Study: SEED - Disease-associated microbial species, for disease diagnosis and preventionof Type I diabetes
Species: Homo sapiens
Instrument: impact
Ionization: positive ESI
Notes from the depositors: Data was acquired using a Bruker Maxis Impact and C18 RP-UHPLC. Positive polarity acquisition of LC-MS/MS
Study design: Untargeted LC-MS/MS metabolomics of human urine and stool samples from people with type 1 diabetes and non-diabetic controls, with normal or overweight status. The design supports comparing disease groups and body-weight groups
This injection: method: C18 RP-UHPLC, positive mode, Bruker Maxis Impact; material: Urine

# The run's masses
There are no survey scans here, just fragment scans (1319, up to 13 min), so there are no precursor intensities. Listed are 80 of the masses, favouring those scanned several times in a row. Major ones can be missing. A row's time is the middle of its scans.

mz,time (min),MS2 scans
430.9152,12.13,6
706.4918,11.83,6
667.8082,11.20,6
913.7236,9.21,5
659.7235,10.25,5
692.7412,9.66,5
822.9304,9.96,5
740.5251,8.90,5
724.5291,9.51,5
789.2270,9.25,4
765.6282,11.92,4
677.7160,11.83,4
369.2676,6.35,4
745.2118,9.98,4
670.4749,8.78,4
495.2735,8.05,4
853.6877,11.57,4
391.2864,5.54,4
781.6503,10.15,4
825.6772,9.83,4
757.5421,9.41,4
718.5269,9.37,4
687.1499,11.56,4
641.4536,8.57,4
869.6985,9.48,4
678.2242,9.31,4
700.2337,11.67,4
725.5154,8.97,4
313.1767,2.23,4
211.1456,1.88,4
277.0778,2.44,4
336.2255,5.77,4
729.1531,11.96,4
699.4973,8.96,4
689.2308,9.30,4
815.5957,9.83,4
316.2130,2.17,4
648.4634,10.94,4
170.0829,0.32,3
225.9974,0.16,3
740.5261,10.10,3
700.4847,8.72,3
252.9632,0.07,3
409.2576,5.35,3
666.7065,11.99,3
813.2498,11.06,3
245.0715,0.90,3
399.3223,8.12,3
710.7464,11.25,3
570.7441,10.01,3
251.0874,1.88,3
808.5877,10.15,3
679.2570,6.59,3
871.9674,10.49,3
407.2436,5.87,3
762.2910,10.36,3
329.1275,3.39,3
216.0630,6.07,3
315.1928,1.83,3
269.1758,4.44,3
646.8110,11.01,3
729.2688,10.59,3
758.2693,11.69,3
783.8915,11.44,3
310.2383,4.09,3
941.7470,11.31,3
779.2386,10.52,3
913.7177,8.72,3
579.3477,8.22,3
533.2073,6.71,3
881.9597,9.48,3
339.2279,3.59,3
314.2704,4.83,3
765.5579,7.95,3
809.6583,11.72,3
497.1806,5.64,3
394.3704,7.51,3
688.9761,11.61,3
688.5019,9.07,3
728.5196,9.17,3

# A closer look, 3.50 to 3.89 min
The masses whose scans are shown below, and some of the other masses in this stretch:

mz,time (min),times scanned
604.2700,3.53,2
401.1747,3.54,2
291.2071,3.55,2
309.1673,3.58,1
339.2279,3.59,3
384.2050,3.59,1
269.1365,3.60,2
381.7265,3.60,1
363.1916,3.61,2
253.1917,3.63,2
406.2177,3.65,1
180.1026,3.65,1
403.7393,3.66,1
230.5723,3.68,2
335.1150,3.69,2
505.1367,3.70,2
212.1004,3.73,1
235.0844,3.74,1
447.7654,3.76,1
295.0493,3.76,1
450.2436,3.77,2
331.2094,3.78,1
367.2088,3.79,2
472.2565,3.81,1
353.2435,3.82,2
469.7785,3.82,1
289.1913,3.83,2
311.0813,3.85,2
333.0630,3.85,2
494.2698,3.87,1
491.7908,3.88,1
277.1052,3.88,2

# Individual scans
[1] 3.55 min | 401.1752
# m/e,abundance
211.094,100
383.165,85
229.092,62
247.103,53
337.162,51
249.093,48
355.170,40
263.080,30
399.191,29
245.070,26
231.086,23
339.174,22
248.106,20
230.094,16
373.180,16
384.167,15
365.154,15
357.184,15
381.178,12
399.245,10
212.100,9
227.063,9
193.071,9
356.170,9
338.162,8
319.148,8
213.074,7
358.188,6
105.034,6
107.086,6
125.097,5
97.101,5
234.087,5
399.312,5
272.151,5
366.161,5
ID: Neutral losses: H2O to 383.165, CO to 373.180, CH2O2 to 355.170, CH2O2 + H2O to 337.162. Low-mass fragments fit 107.086 C8H11+, 97.101 C7H13+. Tentative formulas, best first: C18H29N2O6S+ 0.23. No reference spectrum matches.

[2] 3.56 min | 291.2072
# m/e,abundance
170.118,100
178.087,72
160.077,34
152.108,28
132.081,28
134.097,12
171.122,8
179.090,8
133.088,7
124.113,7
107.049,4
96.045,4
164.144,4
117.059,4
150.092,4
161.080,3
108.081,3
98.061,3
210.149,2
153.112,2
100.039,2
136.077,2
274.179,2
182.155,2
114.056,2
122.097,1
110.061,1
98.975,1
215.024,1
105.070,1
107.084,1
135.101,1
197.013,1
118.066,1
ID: Ion formula probably C17H27N2O2+. This scan alone may not settle the call.
Peak formulas, by exact mass:
- m/z 96.045 C5H6NO+
- m/z 107.049 C7H7O+
- m/z 124.113 C8H14N+
- m/z 132.081 C9H10N+
- m/z 134.097 C9H12N+
- m/z 152.108 C9H14NO+
- m/z 160.077 C10H10NO+
- m/z 170.118 C9H16NO2+
- m/z 178.087 C10H12NO2+

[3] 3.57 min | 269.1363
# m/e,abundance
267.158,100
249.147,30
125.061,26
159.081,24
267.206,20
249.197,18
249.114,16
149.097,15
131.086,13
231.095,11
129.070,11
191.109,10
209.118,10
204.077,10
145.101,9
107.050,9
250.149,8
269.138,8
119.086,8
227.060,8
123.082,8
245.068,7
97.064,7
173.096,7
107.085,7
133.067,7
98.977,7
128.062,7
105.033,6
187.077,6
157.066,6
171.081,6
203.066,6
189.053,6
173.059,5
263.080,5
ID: Ion formula probably C12H22NaO5+. Another ion of the same compound would help confirm this. Much of the strong signal is not assigned to this ion.

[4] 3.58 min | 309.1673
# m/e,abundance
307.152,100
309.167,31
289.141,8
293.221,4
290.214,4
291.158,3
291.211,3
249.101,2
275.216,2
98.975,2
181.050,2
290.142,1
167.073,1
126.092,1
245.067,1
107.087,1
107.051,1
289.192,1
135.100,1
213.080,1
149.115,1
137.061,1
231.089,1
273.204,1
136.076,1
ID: C15H26NaO5+; most likely C15H26O5 as [M+Na]+. No structure assigned.

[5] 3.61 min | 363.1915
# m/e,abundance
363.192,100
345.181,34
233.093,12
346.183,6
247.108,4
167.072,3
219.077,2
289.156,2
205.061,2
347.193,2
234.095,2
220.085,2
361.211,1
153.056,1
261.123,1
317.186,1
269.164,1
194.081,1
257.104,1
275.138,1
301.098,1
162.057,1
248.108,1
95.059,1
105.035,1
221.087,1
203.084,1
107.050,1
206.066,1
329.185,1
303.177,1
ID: Ion formula probably C19H27N2O5+.
Peak formulas, by exact mass:
- m/z 153.056 C8H9O3+
- m/z 167.072 C9H11O3+
- m/z 205.061 C10H9N2O3+
- m/z 219.077 C11H11N2O3+
- m/z 233.093 C12H13N2O3+
- m/z 247.108 C13H15N2O3+
- m/z 289.156 C16H21N2O3+ loss of C3H6O2
- m/z 345.181 C19H25N2O4+ loss of H2O
- m/z 363.192 precursor

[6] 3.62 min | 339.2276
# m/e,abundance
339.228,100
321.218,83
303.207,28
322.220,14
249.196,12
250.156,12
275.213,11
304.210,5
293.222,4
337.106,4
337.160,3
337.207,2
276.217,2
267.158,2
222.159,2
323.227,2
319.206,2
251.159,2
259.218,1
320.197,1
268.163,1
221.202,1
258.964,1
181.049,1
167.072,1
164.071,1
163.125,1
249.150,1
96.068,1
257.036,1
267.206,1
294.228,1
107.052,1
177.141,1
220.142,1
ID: C18H31N2O4+; most likely C18H30N2O4 as [M+H]+. No structure assigned.
Peak formulas, by exact mass:
- m/z 249.196 C15H25N2O+ loss of C3H6O3
- m/z 275.213 C17H27N2O+ loss of CH2O2 + H2O
- m/z 293.222 C17H29N2O2+ loss of CH2O2
- m/z 303.207 C18H27N2O2+ loss of 2 H2O
- m/z 321.218 C18H29N2O3+ loss of H2O
- m/z 339.228 precursor

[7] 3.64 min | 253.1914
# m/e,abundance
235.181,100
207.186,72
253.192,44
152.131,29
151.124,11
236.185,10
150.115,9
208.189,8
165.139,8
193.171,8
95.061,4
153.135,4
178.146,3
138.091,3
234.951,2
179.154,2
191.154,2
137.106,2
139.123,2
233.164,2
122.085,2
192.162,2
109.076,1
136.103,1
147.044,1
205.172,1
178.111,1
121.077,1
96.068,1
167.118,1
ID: C14H25N2O2+ fits the precursor's mass; [M+H]+ of C14H24N2O2. Structure not assigned.
Peak formulas, by exact mass:
- m/z 95.061 C5H7N2+
- m/z 151.124 C9H15N2+
- m/z 165.139 C10H17N2+ loss of C4H8O2
- m/z 193.171 C12H21N2+ loss of C2H4O2
- m/z 207.186 C13H23N2+ loss of CH2O2
- m/z 235.181 C14H23N2O+ loss of H2O
- m/z 253.192 precursor

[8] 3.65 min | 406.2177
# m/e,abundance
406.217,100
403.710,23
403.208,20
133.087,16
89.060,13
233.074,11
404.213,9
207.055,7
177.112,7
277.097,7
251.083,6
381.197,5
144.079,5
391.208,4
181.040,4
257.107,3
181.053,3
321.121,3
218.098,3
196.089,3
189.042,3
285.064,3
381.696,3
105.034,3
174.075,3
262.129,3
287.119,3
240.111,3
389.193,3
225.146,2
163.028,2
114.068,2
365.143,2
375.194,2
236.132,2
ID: Neutral losses: NH3 to 389.193. Low-mass fragments fit 89.060 C4H9O2+. Formula: undetermined. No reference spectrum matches.

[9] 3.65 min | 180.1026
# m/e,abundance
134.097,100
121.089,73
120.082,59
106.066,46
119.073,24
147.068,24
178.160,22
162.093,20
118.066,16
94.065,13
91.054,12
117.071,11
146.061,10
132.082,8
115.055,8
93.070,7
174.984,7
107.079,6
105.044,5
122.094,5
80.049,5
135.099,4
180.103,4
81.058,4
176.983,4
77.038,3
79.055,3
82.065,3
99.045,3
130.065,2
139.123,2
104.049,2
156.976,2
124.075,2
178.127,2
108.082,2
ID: C10H14NO2+; most likely C10H13NO2 as [M+H]+. No structure assigned.
Peak formulas, by exact mass:
- m/z 80.049 C5H6N+
- m/z 91.054 C7H7+ loss of C3H7NO2
- m/z 93.070 C7H9+ loss of C3H5NO2
- m/z 94.065 C6H8N+ loss of C4H6O2
- m/z 106.066 C7H8N+ loss of C3H6O2
- m/z 115.055 C9H7+
- m/z 117.071 C9H9+ loss of CH5NO2
- m/z 118.066 C8H8N+ loss of C2H6O2
- m/z 120.082 C8H10N+ loss of C2H4O2
- m/z 132.082 C9H10N+ loss of CH4O2
- m/z 134.097 C9H12N+ loss of CH2O2
- m/z 146.061 C9H8NO+
- m/z 162.093 C10H12NO+ loss of H2O
- m/z 180.103 precursor

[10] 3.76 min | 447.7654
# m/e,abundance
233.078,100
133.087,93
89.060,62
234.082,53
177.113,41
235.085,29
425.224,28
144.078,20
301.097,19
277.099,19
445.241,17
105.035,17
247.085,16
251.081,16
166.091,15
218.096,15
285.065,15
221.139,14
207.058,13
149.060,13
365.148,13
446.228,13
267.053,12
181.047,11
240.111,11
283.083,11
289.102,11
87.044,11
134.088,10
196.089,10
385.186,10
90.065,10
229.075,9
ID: Low-mass fragments fit 89.060 C4H9O2+, 87.044 C4H7O2+. Formula: undetermined. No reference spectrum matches.

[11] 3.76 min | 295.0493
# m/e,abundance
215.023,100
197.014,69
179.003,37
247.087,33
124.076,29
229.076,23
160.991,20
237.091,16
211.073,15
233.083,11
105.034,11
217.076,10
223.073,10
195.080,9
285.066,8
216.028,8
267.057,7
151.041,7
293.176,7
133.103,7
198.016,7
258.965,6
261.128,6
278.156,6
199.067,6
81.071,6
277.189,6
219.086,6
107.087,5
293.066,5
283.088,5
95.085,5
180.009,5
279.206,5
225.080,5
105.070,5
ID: Likely metal adduct ion.

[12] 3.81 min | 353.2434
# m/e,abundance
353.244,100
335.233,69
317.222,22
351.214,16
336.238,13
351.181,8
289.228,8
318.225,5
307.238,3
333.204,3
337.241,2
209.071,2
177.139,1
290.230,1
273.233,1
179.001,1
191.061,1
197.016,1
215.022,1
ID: C19H33N2O4+; most likely C19H32N2O4 as [M+H]+. No structure assigned. Likely class: Fatty Acyls.
Peak formulas, by exact mass:
- m/z 289.228 C18H29N2O+ loss of CH2O2 + H2O
- m/z 307.238 C18H31N2O2+ loss of CH2O2
- m/z 317.222 C19H29N2O2+ loss of 2 H2O
- m/z 335.233 C19H31N2O3+ loss of H2O
- m/z 353.244 precursor

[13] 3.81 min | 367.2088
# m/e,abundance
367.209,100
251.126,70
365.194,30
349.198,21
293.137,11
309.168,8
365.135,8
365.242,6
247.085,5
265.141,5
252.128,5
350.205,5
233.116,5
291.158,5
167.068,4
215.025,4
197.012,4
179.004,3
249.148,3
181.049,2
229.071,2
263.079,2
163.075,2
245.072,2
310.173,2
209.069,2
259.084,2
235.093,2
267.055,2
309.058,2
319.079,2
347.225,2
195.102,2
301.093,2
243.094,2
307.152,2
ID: Ion formula probably C18H32NaO6+.
Peak formulas, by exact mass:
- m/z 233.116 C12H18NaO3+
- m/z 251.126 C12H20NaO4+
- m/z 293.137 C14H22NaO5+ loss of C4H10O
- m/z 349.198 C18H30NaO5+ loss of H2O
- m/z 367.209 precursor

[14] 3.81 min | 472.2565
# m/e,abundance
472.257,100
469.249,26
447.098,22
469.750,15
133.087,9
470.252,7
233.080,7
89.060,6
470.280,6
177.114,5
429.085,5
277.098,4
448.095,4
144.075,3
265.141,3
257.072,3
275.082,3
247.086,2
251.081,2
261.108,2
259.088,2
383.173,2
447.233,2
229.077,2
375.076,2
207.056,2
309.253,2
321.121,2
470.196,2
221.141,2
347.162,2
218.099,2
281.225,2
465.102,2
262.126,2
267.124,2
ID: Low-mass fragments fit 144.075 C5H10N3O2+, 89.060 C4H9O2+. Formula: undetermined. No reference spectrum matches.

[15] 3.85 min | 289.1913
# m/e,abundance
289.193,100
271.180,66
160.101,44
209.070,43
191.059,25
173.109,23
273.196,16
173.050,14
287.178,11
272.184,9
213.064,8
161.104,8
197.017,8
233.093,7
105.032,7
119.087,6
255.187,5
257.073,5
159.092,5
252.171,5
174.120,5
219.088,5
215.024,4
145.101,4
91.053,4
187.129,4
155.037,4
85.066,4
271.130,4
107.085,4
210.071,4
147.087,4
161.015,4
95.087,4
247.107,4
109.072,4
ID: Neutral losses: H2O to 271.180. Low-mass fragments fit 95.087 C7H11+. Formula: undetermined. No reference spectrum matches.

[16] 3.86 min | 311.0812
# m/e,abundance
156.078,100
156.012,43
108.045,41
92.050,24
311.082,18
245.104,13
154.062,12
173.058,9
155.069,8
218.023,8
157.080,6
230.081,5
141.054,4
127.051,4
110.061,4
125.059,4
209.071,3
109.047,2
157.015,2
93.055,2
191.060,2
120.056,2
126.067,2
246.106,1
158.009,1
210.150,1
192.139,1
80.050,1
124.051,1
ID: The ion is C12H15N4O4S+. Likely class: Benzene and substituted derivatives.
Peak formulas, by exact mass:
- m/z 92.050 C6H6N+
- m/z 108.045 C6H6NO+
- m/z 154.062 C6H8N3O2+
- m/z 155.069 C8H11O3+
- m/z 156.012 C6H6NO2S+
- m/z 156.078 C6H10N3O2+
- m/z 218.023 C6H8N3O4S+ loss of C6H7N
- m/z 245.104 C12H13N4O2+ loss of H2O2S
- m/z 311.082 precursor

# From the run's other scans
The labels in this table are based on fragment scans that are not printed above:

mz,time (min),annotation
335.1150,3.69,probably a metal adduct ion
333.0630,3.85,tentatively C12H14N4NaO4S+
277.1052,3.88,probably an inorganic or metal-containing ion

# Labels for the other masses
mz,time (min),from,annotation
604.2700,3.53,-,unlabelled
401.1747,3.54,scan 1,unlabelled
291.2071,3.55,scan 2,tentatively C17H27N2O2+
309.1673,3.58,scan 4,probably C15H26O5 [M+Na]+
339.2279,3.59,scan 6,probably C18H30N2O4 [M+H]+
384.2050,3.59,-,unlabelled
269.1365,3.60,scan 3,tentatively C12H22NaO5+ (the spectrum may be mixed)
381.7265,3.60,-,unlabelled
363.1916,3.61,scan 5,tentatively C19H27N2O5+
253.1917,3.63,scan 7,probably C14H24N2O2 [M+H]+
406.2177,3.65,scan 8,unlabelled
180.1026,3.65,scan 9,probably C10H13NO2 [M+H]+
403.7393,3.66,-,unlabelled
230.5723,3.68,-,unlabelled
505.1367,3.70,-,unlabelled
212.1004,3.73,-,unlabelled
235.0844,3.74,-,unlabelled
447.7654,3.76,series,"probably an ethoxylated polymer, one of a series with steps of C2H4O"
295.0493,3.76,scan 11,probably a metal adduct ion
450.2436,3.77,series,"probably an ethoxylated polymer, one of a series with steps of C2H4O"
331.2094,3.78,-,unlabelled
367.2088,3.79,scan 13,tentatively C18H32NaO6+
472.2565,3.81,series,"probably an ethoxylated polymer, one of a series with steps of C2H4O"
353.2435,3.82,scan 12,probably C19H32N2O4 [M+H]+
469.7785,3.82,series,"probably an ethoxylated polymer, one of a series with steps of C2H4O"
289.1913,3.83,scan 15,unlabelled
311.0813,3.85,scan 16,C12H15N4O4S+
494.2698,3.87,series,"probably an ethoxylated polymer, one of a series with steps of C2H4O"
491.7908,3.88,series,"probably an ethoxylated polymer, one of a series with steps of C2H4O"